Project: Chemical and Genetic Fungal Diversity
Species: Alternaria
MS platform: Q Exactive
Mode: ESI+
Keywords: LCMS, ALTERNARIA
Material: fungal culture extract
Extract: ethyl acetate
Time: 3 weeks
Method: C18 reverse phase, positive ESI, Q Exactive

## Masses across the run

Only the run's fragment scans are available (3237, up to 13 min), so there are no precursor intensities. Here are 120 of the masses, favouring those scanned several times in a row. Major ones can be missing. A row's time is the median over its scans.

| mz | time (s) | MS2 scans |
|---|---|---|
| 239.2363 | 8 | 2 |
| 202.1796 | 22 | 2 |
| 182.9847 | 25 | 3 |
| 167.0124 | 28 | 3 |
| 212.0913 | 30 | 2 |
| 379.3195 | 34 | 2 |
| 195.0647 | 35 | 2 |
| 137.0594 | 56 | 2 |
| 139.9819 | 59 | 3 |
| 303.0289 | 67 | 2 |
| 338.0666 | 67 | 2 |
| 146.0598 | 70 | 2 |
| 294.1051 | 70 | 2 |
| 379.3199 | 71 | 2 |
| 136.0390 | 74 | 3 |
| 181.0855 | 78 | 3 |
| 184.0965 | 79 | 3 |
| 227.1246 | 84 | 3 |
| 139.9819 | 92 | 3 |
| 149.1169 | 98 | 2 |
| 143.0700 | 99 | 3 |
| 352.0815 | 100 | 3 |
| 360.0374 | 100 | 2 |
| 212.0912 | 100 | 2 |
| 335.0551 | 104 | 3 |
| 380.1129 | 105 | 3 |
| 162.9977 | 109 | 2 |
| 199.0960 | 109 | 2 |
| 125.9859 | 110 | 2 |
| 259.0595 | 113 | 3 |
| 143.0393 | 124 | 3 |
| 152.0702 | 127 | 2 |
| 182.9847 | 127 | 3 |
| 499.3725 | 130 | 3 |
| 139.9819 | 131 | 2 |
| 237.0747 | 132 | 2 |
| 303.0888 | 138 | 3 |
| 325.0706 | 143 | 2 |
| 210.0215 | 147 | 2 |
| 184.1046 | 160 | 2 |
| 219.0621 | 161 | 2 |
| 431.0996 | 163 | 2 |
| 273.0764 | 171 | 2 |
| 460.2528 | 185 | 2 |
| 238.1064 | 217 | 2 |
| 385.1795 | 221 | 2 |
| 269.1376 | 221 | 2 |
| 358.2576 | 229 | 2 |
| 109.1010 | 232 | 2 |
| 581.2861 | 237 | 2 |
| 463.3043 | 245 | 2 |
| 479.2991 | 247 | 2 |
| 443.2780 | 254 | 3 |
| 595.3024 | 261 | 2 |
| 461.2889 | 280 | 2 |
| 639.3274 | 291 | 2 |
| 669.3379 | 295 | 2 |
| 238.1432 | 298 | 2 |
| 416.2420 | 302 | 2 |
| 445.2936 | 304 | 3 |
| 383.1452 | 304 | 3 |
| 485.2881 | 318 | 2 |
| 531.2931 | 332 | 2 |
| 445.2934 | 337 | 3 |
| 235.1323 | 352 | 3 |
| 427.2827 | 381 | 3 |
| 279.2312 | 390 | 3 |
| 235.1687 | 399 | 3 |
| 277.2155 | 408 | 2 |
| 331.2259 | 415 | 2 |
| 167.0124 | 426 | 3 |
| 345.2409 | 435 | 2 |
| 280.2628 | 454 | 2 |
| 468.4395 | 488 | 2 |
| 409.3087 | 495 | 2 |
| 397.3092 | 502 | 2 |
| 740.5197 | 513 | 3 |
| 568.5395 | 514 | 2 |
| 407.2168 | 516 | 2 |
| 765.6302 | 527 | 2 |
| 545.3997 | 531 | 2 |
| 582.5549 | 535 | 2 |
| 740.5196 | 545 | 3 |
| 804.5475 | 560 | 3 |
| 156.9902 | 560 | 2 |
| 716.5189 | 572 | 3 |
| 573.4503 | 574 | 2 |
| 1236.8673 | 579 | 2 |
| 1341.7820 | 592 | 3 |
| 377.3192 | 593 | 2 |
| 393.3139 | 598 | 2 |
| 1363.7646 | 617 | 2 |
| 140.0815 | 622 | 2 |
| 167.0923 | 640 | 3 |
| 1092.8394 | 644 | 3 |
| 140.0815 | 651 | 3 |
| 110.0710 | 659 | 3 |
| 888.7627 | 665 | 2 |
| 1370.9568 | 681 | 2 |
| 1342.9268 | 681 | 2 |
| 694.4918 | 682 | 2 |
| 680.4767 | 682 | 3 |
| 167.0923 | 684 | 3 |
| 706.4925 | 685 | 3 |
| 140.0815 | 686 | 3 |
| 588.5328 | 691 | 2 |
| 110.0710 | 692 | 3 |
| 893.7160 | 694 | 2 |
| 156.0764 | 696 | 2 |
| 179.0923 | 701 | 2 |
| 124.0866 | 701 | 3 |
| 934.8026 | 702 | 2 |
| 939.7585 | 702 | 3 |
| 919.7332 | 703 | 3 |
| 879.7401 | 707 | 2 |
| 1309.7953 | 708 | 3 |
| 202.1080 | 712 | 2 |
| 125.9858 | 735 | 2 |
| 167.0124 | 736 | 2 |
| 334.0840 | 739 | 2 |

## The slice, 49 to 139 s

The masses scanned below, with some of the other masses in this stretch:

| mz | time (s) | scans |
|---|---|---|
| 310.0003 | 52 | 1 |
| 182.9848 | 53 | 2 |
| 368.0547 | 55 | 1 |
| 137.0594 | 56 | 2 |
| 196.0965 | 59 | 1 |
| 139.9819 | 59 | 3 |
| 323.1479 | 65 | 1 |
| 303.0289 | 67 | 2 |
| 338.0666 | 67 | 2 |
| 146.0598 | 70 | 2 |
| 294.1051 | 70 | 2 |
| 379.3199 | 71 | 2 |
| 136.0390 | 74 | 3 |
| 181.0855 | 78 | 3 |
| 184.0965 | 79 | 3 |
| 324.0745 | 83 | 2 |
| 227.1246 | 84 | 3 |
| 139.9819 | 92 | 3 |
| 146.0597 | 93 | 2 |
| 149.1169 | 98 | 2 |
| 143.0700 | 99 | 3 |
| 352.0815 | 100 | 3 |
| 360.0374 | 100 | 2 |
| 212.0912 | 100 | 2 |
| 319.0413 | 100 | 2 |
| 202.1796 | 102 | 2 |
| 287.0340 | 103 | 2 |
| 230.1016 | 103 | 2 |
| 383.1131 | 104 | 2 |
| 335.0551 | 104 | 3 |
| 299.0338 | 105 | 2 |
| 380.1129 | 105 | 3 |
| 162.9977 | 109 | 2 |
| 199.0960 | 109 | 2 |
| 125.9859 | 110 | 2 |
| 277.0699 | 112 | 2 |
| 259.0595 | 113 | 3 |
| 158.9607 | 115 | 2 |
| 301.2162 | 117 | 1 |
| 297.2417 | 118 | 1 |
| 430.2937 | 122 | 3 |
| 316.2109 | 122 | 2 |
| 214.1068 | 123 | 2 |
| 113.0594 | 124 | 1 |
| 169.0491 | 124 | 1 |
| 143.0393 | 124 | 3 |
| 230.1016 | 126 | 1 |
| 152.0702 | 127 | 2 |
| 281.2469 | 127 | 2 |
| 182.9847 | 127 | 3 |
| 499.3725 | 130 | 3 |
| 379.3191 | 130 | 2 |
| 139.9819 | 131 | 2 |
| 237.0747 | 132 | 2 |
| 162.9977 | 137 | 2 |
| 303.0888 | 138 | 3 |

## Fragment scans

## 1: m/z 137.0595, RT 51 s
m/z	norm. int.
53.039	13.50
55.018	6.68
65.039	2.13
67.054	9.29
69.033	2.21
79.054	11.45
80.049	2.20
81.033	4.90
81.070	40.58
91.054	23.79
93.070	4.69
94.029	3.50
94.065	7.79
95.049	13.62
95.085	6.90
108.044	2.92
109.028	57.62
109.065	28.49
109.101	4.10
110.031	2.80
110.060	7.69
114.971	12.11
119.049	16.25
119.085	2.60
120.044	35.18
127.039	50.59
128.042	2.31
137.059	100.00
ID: Ion formula C8H9O2+; adduct and structure open.
Annotated peaks:
- 137.059 = precursor
- 119.049 = C8H7O+ (loss of H2O)
- 109.065 = C7H9O+ (loss of CO)
- 109.028 = C6H5O2+ (loss of C2H4)
- 95.049 = C6H7O+ (loss of C2H2O)
- 93.070 = C7H9+ (loss of CO2)
- 91.054 = C7H7+ (loss of CH2O2)
- 81.070 = C6H9+ (loss of C2O2)
- 81.033 = C5H5O+ (loss of C3H4O)
- 79.054 = C6H7+ (loss of C2H2O2)
- 67.054 = C5H7+ (loss of C3H2O2)
- 55.018 = C3H3O+ (loss of C5H6O)
- 53.039 = C4H5+ (loss of C4H4O2)
Ranked candidates for C8H10O3 [M+H-H2O]+:
- Hydroxytyrosol, OCCc1ccc(O)c(O)c1: 0.12
- other: 0.88

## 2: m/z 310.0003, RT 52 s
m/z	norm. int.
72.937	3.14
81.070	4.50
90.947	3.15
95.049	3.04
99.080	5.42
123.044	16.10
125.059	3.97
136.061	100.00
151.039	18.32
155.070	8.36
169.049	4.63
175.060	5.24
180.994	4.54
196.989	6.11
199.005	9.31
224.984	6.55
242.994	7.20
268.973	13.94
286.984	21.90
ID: Likely iron adduct ion: FeC11H12NO6+.

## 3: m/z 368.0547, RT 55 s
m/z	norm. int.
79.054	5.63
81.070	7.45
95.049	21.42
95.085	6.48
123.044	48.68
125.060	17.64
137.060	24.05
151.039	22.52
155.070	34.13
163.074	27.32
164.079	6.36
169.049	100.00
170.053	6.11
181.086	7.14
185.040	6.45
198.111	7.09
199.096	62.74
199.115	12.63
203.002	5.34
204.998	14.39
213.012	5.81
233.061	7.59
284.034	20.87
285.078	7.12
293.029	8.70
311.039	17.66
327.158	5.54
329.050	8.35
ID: By mass alone: 169.049 C8H9O4+, 155.070 C8H11O3+, 137.060 C8H9O2+, 125.060 C7H9O2+, 123.044 C7H7O2+, 95.085 C7H11+, 95.049 C6H7O+, 81.070 C6H9+, 79.054 C6H7+.

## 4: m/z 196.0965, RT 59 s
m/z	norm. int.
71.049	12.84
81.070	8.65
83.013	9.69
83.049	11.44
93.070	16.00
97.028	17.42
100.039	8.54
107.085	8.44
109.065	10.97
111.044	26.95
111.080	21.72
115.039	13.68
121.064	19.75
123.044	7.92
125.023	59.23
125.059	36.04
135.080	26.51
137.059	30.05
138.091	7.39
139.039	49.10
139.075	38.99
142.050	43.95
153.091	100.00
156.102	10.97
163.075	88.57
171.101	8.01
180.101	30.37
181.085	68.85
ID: Ion formula probably C10H14NO3+.
Annotated peaks:
- 153.091 = C9H13O2+ (loss of HNCO)
- 142.050 = C6H8NO3+ (loss of C4H6)
- 139.075 = C8H11O2+ (loss of C2H3NO)
- 139.039 = C7H7O3+ (loss of C3H7N)
- 138.091 = C8H12NO+ (loss of C2H2O2)
- 137.059 = C8H9O2+ (loss of C2H5NO)
- 135.080 = C9H11O+ (loss of CH3NO2)
- 125.059 = C7H9O2+ (loss of C3H5NO)
- 125.023 = C6H5O3+ (loss of C4H9N)
- 123.044 = C7H7O2+ (loss of C3H7NO)
- 121.064 = C8H9O+ (loss of C2H5NO2)
- 115.039 = C5H7O3+ (loss of C5H7N)
- 111.080 = C7H11O+ (loss of C3H3NO2)
- 111.044 = C6H7O2+ (loss of C4H7NO)
- 109.065 = C7H9O+ (loss of C3H5NO2)
- 107.085 = C8H11+ (loss of C2H3NO3)
- 100.039 = C4H6NO2+ (loss of C6H8O)
- 97.028 = C5H5O2+ (loss of C5H9NO)
- 93.070 = C7H9+ (loss of C3H5NO3)
- 83.049 = C5H7O+ (loss of C5H7NO2)
- 83.013 = C4H3O2+ (loss of C6H11NO)
- 81.070 = C6H9+ (loss of C4H5NO3)
- 71.049 = C4H7O+ (loss of C6H7NO2)

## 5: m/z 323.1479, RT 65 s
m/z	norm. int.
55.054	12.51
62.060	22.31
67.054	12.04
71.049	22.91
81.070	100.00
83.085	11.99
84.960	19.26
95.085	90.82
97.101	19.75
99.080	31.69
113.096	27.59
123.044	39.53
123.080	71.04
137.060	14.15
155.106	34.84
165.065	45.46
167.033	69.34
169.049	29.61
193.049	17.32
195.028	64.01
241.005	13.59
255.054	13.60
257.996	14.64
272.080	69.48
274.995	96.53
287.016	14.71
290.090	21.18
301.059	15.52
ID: Tentatively COC1CCCC(C)OC(=O)Cc2cc(O)cc(O)c2C(=O)C1 (C17H22O6, [M+H]+).
Annotated peaks:
- 195.028 = C9H7O5+ (loss of C8H16O)
- 193.049 = C10H9O4+ (loss of C7H14O2)
- 169.049 = C8H9O4+ (loss of C9H14O2)
- 167.033 = C8H7O4+ (loss of C9H16O2)
- 155.106 = C9H15O2+ (loss of C8H8O4)
- 137.060 = C8H9O2+ (loss of C9H14O4)
- 123.080 = C8H11O+
- 123.044 = C7H7O2+
- 113.096 = C7H13O+
- 99.080 = C6H11O+
- 97.101 = C7H13+
- 95.085 = C7H11+
- 83.085 = C6H11+
- 81.070 = C6H9+
- 71.049 = C4H7O+
- 67.054 = C5H7+
- 55.054 = C4H7+
Ranked candidates for C17H22O6 [M+H]+:
- COC1CCCC(C)OC(=O)Cc2cc(O)cc(O)c2C(=O)C1: 0.55
- COC1CCC(=O)c2c(O)cc(O)cc2CC(=O)OC(C)CC1: 0.05
- other: 0.40

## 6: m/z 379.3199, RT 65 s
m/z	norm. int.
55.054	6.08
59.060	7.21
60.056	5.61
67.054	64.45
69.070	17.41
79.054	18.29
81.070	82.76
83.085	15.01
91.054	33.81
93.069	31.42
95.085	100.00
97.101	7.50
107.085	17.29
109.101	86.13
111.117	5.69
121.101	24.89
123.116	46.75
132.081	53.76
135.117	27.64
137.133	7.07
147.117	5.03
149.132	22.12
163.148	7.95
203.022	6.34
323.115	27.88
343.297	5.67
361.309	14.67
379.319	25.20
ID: A weak lead: FA 24:3;O, C24H42O3, [M+H]+.
Annotated peaks:
- 379.319 = precursor
- 361.309 = C24H41O2+ (loss of H2O)
- 343.297 = C24H39O+ (loss of 2 H2O)
- 163.148 = C12H19+
- 149.132 = C11H17+
- 147.117 = C11H15+
- 137.133 = C10H17+
- 135.117 = C10H15+
- 123.116 = C9H15+
- 121.101 = C9H13+
- 111.117 = C8H15+
- 109.101 = C8H13+
- 107.085 = C8H11+
- 97.101 = C7H13+
- 95.085 = C7H11+
- 93.069 = C7H9+
- 91.054 = C7H7+
- 83.085 = C6H11+
- 81.070 = C6H9+
- 79.054 = C6H7+
- 69.070 = C5H9+
- 67.054 = C5H7+
- 55.054 = C4H7+

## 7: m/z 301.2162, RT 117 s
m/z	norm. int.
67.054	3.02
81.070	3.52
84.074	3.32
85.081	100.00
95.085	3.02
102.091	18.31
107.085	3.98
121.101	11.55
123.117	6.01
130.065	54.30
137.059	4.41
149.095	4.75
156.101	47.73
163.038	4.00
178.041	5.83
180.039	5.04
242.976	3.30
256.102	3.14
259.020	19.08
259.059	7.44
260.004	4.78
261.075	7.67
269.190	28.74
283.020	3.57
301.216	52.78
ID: Precursor loses CH4O to 269.190. By mass alone: 123.117 C9H15+, 121.101 C9H13+.

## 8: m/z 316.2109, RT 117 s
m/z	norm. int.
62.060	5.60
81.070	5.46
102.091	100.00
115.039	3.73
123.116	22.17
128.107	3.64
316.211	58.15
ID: C16H30NO5+; most likely C16H29NO5 as [M+H]+. No structure assigned. Class: Fatty Acyls.
Annotated peaks:
- 316.211 = precursor
- 123.116 = C9H15+ (loss of C7H15NO5)
- 102.091 = C5H12NO+
- 81.070 = C6H9+
- 62.060 = C2H8NO+
Ranked candidates for C16H29NO5 [M+H]+:
- COC(=O)CCC(=O)OCCN1C(C)(C)CC(O)CC1(C)C: 0.11
- CC1(C)CC(OC(=O)CCCC(=O)O)CC(C)(C)N1CCO (in silico): 0.03
- COC(=O)CCC(=O)OC1CC(C)(C)N(CCO)C(C)(C)C1 (in silico): 0.03
- other: 0.83

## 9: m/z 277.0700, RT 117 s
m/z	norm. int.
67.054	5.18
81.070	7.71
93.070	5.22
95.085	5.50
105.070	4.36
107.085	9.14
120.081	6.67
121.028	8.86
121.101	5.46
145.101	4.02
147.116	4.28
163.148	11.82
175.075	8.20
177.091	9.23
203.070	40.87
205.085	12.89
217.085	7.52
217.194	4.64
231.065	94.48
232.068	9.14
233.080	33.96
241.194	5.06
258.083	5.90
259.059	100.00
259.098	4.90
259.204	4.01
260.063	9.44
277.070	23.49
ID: C14H13O6+; most likely C14H12O6 as [M+H]+. No structure assigned.
Annotated peaks:
- 277.070 = precursor
- 259.059 = C14H11O5+ (loss of H2O)
- 233.080 = C13H13O4+ (loss of CO2)
- 231.065 = C13H11O4+ (loss of CH2O2)
- 205.085 = C12H13O3+ (loss of C2O3)
- 203.070 = C12H11O3+ (loss of C2H2O3)
- 177.091 = C11H13O2+ (loss of C3O4)
- 175.075 = C11H11O2+ (loss of C3H2O4)
- 145.101 = C11H13+ (loss of C3O6)
- 121.028 = C7H5O2+ (loss of C7H8O4)
- 105.070 = C8H9+ (loss of C6H4O6)
- 93.070 = C7H9+ (loss of C7H4O6)
- 81.070 = C6H9+ (loss of C8H4O6)
- 67.054 = C5H7+

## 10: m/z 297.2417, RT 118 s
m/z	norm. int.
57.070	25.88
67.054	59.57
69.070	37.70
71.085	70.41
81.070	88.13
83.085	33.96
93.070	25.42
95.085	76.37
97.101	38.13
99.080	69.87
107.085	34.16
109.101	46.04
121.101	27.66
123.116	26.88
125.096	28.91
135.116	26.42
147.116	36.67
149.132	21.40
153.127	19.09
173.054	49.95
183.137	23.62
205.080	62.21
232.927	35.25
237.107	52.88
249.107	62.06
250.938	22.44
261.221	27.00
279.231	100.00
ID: Ion formula C18H33O3+; adduct and structure open.
Annotated peaks:
- 279.231 = C18H31O2+ (loss of H2O)
- 261.221 = C18H29O+ (loss of 2 H2O)
- 183.137 = C11H19O2+ (loss of C7H14O)
- 153.127 = C10H17O+ (loss of C8H16O2)
- 149.132 = C11H17+ (loss of C7H16O3)
- 147.116 = C11H15+
- 135.116 = C10H15+ (loss of C8H18O3)
- 125.096 = C8H13O+ (loss of C10H20O2)
- 123.116 = C9H15+ (loss of C9H18O3)
- 121.101 = C9H13+ (loss of C9H20O3)
- 109.101 = C8H13+ (loss of C10H20O3)
- 107.085 = C8H11+ (loss of C10H22O3)
- 99.080 = C6H11O+ (loss of C12H22O2)
- 97.101 = C7H13+
- 95.085 = C7H11+
- 93.070 = C7H9+
- 83.085 = C6H11+
- 81.070 = C6H9+
- 71.085 = C5H11+
- 69.070 = C5H9+
- 67.054 = C5H7+
- 57.070 = C4H9+

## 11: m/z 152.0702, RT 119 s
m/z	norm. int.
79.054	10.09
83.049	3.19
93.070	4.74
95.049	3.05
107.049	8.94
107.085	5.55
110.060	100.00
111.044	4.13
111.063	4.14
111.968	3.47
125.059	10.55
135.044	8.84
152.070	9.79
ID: Ion formula C8H10NO2+; adduct and structure open.
Annotated peaks:
- 152.070 = precursor
- 135.044 = C8H7O2+ (loss of NH3)
- 125.059 = C7H9O2+ (loss of HCN)
- 111.044 = C6H7O2+ (loss of C2H3N)
- 110.060 = C6H8NO+ (loss of C2H2O)
- 107.049 = C7H7O+ (loss of CH3NO)
- 93.070 = C7H9+ (loss of CHNO2)
- 79.054 = C6H7+ (loss of C2H3NO2)

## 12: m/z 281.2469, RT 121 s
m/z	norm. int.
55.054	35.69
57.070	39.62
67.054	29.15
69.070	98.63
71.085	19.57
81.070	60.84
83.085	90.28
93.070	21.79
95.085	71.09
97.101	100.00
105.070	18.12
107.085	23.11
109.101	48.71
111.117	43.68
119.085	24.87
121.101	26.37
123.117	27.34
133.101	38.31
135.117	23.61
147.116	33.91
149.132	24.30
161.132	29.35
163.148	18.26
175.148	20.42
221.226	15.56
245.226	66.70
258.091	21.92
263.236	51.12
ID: Ion formula C18H33O2+; adduct and structure open. Class: Fatty Acyls.
Annotated peaks:
- 263.236 = C18H31O+ (loss of H2O)
- 245.226 = C18H29+ (loss of 2 H2O)
- 221.226 = C16H29+ (loss of C2H4O2)
- 163.148 = C12H19+ (loss of C6H14O2)
- 149.132 = C11H17+ (loss of C7H16O2)
- 147.116 = C11H15+
- 135.117 = C10H15+ (loss of C8H18O2)
- 133.101 = C10H13+
- 123.117 = C9H15+ (loss of C9H18O2)
- 121.101 = C9H13+ (loss of C9H20O2)
- 119.085 = C9H11+
- 111.117 = C8H15+ (loss of C10H18O2)
- 109.101 = C8H13+ (loss of C10H20O2)
- 107.085 = C8H11+ (loss of C10H22O2)
- 105.070 = C8H9+
- 97.101 = C7H13+ (loss of C11H20O2)
- 95.085 = C7H11+ (loss of C11H22O2)
- 93.070 = C7H9+ (loss of C11H24O2)
- 83.085 = C6H11+ (loss of C12H22O2)
- 81.070 = C6H9+
- 71.085 = C5H11+
- 69.070 = C5H9+
- 67.054 = C5H7+
- 57.070 = C4H9+
- 55.054 = C4H7+

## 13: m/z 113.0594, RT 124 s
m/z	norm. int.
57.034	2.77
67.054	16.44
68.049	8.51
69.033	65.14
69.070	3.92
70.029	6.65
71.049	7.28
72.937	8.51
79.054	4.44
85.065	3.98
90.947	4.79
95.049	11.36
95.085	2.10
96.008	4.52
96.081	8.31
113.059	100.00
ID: Ion formula C6H9O2+; adduct and structure open.
Annotated peaks:
- 113.059 = precursor
- 95.049 = C6H7O+ (loss of H2O)
- 85.065 = C5H9O+ (loss of CO)
- 71.049 = C4H7O+ (loss of C2H2O)
- 69.070 = C5H9+ (loss of CO2)
- 69.033 = C4H5O+ (loss of C2H4O)
- 67.054 = C5H7+ (loss of CH2O2)
- 57.034 = C3H5O+ (loss of C3H4O)
Ranked candidates for C6H10O3 [M+H-H2O]+:
- (Hydroxyethyl)methacrylate, C=C(C)C(=O)OCCO: 0.14
- other: 0.86

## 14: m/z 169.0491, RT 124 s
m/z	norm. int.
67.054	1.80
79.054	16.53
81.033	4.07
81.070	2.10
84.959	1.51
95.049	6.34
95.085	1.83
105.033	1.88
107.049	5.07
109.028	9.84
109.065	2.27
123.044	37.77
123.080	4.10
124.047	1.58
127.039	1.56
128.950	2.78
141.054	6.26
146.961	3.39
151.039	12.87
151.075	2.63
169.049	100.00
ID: Ion formula C8H9O4+; adduct and structure open.
Annotated peaks:
- 169.049 = precursor
- 151.039 = C8H7O3+ (loss of H2O)
- 141.054 = C7H9O3+ (loss of CO)
- 127.039 = C6H7O3+ (loss of C2H2O)
- 123.044 = C7H7O2+ (loss of CH2O2)
- 109.028 = C6H5O2+ (loss of C2H4O2)
- 107.049 = C7H7O+ (loss of CH2O3)
- 105.033 = C7H5O+ (loss of CH2O2 + H2O)
- 95.049 = C6H7O+ (loss of C2H2O3)
- 81.070 = C6H9+ (loss of C2O4)
- 81.033 = C5H5O+ (loss of C3H4O3)
- 79.054 = C6H7+ (loss of C2H2O4)
- 67.054 = C5H7+ (loss of C3H2O4)

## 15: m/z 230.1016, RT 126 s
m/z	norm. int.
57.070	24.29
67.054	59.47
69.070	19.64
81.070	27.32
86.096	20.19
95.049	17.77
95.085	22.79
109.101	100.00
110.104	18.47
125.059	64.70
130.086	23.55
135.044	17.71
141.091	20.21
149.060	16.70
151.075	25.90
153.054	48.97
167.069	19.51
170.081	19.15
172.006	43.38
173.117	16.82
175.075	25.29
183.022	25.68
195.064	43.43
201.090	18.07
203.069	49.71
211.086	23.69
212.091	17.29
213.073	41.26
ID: Ion formula C10H16NO5+; adduct and structure open.
Annotated peaks:
- 212.091 = C10H14NO4+ (loss of H2O)
- 195.064 = C10H11O4+ (loss of H2O + NH3)
- 170.081 = C8H12NO3+ (loss of C2H4O2)
- 167.069 = C9H11O3+ (loss of CH5NO2)
- 153.054 = C8H9O3+ (loss of C2H7NO2)
- 151.075 = C9H11O2+ (loss of CH5NO3)
- 149.060 = C9H9O2+
- 141.091 = C8H13O2+ (loss of C2H3NO3)
- 135.044 = C8H7O2+
- 125.059 = C7H9O2+ (loss of C3H7NO3)
- 109.101 = C8H13+ (loss of C2H3NO5)
- 95.085 = C7H11+ (loss of C3H5NO5)
- 95.049 = C6H7O+ (loss of C4H9NO4)
- 81.070 = C6H9+ (loss of C4H7NO5)
- 69.070 = C5H9+ (loss of C5H7NO5)
- 67.054 = C5H7+ (loss of C5H9NO5)
- 57.070 = C4H9+ (loss of C6H7NO5)

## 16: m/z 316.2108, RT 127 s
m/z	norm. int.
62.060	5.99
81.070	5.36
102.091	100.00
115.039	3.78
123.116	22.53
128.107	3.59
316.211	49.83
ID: C16H30NO5+; most likely C16H29NO5 as [M+H]+. No structure assigned. Class: Fatty Acyls.
Annotated peaks:
- 316.211 = precursor
- 123.116 = C9H15+ (loss of C7H15NO5)
- 102.091 = C5H12NO+
- 81.070 = C6H9+
- 62.060 = C2H8NO+
Ranked candidates for C16H29NO5 [M+H]+:
- COC(=O)CCC(=O)OCCN1C(C)(C)CC(O)CC1(C)C: 0.11
- CC1(C)CC(OC(=O)CCCC(=O)O)CC(C)(C)N1CCO (in silico): 0.03
- COC(=O)CCC(=O)OC1CC(C)(C)N(CCO)C(C)(C)C1 (in silico): 0.03
- other: 0.83

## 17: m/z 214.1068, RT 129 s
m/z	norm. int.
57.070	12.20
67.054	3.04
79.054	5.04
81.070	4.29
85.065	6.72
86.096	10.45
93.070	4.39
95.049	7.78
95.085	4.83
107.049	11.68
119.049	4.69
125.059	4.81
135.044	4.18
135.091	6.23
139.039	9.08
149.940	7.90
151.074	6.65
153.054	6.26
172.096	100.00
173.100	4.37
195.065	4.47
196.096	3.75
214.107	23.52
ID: Ion formula C10H16NO4+; adduct and structure open.
Annotated peaks:
- 214.107 = precursor
- 172.096 = C8H14NO3+ (loss of C2H2O)
- 153.054 = C8H9O3+ (loss of C2H7NO)
- 139.039 = C7H7O3+ (loss of C3H9NO)
- 135.044 = C8H7O2+
- 125.059 = C7H9O2+ (loss of C3H7NO2)
- 119.049 = C8H7O+
- 107.049 = C7H7O+ (loss of C3H9NO3)
- 95.085 = C7H11+ (loss of C3H5NO4)
- 95.049 = C6H7O+ (loss of C4H9NO3)
- 93.070 = C7H9+ (loss of C3H7NO4)
- 85.065 = C5H9O+ (loss of C5H7NO3)
- 81.070 = C6H9+ (loss of C4H7NO4)
- 79.054 = C6H7+ (loss of C4H9NO4)
- 57.070 = C4H9+ (loss of C6H7NO4)

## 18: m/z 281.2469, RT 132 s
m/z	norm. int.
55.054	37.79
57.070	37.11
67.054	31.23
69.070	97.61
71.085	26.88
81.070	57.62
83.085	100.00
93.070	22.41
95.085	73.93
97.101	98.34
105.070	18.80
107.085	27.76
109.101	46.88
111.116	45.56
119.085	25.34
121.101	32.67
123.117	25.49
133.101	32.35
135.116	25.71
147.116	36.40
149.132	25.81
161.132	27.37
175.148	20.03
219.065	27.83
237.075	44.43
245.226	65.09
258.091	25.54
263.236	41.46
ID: [M+H]+ of FA 18:2, C18H32O2; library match, given at the level the spectrum supports. Double-bond position and branching are not determined. Compound class: fatty acid.
Annotated peaks:
- 263.236 = C18H31O+ (loss of H2O)
- 245.226 = C18H29+ (loss of 2 H2O)
- 149.132 = C11H17+ (loss of C7H16O2)
- 147.116 = C11H15+
- 135.116 = C10H15+ (loss of C8H18O2)
- 133.101 = C10H13+
- 123.117 = C9H15+ (loss of C9H18O2)
- 121.101 = C9H13+ (loss of C9H20O2)
- 119.085 = C9H11+
- 111.116 = C8H15+ (loss of C10H18O2)
- 109.101 = C8H13+ (loss of C10H20O2)
- 107.085 = C8H11+ (loss of C10H22O2)
- 105.070 = C8H9+
- 97.101 = C7H13+ (loss of C11H20O2)
- 95.085 = C7H11+ (loss of C11H22O2)
- 93.070 = C7H9+ (loss of C11H24O2)
- 83.085 = C6H11+ (loss of C12H22O2)
- 81.070 = C6H9+
- 71.085 = C5H11+
- 69.070 = C5H9+
- 67.054 = C5H7+
- 57.070 = C4H9+

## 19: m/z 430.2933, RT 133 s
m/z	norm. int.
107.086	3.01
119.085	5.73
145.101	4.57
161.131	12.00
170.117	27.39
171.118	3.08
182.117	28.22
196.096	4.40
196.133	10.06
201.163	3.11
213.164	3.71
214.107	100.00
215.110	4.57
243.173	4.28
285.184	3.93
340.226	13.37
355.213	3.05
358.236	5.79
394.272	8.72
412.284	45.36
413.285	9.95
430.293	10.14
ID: [M+H]+ of C26H39NO4; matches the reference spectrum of CCC(C)c1c(O)c(C(=O)C2C3C(C)CC(C)CC3C=CC2C2(C)OC2C)c(O)n1C.
Annotated peaks:
- 430.293 = precursor
- 412.284 = C26H38NO3+ (loss of H2O)
- 358.236 = C22H32NO3+ (loss of C4H8O)
- 340.226 = C22H30NO2+ (loss of C4H10O2)
- 285.184 = C19H25O2+ (loss of C7H15NO2)
- 214.107 = C10H16NO4+
- 213.164 = C16H21+
- 201.163 = C15H21+
- 196.133 = C11H18NO2+
- 196.096 = C10H14NO3+
- 182.117 = C10H16NO2+
- 170.117 = C9H16NO2+
- 161.131 = C12H17+
- 145.101 = C11H13+
- 119.085 = C9H11+
- 107.086 = C8H11+

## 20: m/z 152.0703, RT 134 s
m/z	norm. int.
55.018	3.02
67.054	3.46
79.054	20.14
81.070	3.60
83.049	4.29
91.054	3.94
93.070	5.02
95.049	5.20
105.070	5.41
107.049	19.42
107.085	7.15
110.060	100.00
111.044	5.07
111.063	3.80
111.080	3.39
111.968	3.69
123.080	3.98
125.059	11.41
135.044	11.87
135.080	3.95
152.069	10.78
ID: Ion formula C8H10NO2+; adduct and structure open.
Annotated peaks:
- 152.069 = precursor
- 135.044 = C8H7O2+ (loss of NH3)
- 125.059 = C7H9O2+ (loss of HCN)
- 111.044 = C6H7O2+ (loss of C2H3N)
- 110.060 = C6H8NO+ (loss of C2H2O)
- 107.049 = C7H7O+ (loss of CH3NO)
- 95.049 = C6H7O+ (loss of C2H3NO)
- 93.070 = C7H9+ (loss of CHNO2)
- 83.049 = C5H7O+ (loss of C3H3NO)
- 79.054 = C6H7+ (loss of C2H3NO2)

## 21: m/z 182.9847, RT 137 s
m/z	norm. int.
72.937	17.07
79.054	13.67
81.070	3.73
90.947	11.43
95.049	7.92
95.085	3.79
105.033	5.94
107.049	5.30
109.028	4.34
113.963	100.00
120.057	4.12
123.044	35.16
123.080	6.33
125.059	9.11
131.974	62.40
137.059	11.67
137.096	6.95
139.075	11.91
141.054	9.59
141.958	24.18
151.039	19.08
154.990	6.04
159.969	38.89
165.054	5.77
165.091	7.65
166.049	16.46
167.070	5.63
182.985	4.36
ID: Likely iron adduct ion: FeC5H7N2O2+. This scan alone may not settle the call.

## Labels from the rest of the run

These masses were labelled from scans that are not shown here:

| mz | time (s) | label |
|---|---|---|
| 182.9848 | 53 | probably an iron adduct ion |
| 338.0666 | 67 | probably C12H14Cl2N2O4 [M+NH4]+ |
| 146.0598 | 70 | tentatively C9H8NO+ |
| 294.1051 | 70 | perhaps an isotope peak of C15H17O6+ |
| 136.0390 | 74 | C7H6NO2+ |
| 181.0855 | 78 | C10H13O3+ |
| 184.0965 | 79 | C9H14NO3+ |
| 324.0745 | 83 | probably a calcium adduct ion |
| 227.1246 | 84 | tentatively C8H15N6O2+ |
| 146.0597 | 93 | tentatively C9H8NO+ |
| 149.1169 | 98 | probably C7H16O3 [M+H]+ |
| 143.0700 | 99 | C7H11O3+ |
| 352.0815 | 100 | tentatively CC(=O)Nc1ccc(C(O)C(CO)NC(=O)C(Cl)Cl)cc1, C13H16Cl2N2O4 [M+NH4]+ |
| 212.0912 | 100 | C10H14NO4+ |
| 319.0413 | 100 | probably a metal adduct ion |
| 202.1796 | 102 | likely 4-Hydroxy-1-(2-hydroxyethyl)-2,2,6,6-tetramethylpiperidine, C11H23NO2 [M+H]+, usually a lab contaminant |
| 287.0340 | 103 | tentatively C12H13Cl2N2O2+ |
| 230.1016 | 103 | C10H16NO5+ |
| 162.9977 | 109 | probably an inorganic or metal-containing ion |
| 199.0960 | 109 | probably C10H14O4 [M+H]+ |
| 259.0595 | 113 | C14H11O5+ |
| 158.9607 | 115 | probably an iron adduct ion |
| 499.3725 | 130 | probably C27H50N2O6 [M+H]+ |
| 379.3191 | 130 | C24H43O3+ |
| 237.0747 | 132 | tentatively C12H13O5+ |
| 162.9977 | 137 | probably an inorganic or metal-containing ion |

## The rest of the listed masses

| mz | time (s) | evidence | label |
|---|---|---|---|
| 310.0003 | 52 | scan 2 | probably an iron adduct ion |
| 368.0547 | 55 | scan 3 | no label |
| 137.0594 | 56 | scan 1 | C8H9O2+ |
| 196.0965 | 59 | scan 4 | tentatively C10H14NO3+ |
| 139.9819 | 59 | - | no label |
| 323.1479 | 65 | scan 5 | tentatively COC1CCCC(C)OC(=O)Cc2cc(O)cc(O)c2C(=O)C1, C17H22O6 [M+H]+ |
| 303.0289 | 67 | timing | probably [M+H-H2O]+ of the molecule that gives 338.0666 (C12H14Cl2N2O4) |
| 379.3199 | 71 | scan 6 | tentatively FA 24:3;O, C24H42O3 [M+H]+ |
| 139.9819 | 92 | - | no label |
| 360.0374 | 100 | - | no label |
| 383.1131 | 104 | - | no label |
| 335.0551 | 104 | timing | probably [M+H]+ of the molecule that gives 352.0815 (tentatively CC(=O)Nc1ccc(C(O)C(CO)NC(=O)C(Cl)Cl)cc1) |
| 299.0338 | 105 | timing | probably [M+H-2H2O]+ of the molecule that gives 352.0815 (tentatively CC(=O)Nc1ccc(C(O)C(CO)NC(=O)C(Cl)Cl)cc1) |
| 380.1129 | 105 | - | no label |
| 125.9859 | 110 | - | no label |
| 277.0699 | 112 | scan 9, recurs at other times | probably C14H12O6 [M+H]+ (perhaps background, or a peak's tail) |
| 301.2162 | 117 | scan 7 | no label |
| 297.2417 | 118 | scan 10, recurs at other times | C18H33O3+ (perhaps background, or a peak's tail) |
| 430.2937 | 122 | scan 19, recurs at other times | putatively CCC(C)c1c(O)c(C(=O)C2C3C(C)CC(C)CC3C=CC2C2(C)OC2C)c(O)n1C, C26H39NO4 [M+H]+ (perhaps background, or a peak's tail) |
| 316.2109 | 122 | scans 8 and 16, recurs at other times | probably C16H29NO5 [M+H]+ (perhaps background, or a peak's tail) |
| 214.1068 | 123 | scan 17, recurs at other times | C10H16NO4+ (perhaps background, or a peak's tail) |
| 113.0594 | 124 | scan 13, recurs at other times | C6H9O2+ (perhaps background, or a peak's tail) |
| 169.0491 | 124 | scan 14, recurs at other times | C8H9O4+ (perhaps background, or a peak's tail) |
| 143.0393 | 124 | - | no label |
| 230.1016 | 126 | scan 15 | C10H16NO5+ |
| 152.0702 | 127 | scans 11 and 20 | C8H10NO2+ |
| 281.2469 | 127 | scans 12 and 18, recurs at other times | putatively FA 18:2, C18H32O2 [M+H]+ (perhaps background, or a peak's tail) |
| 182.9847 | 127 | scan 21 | probably an iron adduct ion |
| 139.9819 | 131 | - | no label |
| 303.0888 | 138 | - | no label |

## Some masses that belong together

- At 67 s, 2 masses probably come from one molecule, C12H14Cl2N2O4: 338.0666 [M+NH4]+ and 303.0289 [M+H-H2O]+.
- At 100 s, 3 masses probably come from one molecule, tentatively CC(=O)Nc1ccc(C(O)C(CO)NC(=O)C(Cl)Cl)cc1 (C13H16Cl2N2O4): 352.0815 [M+NH4]+, 335.0551 [M+H]+ and 299.0338 [M+H-2H2O]+.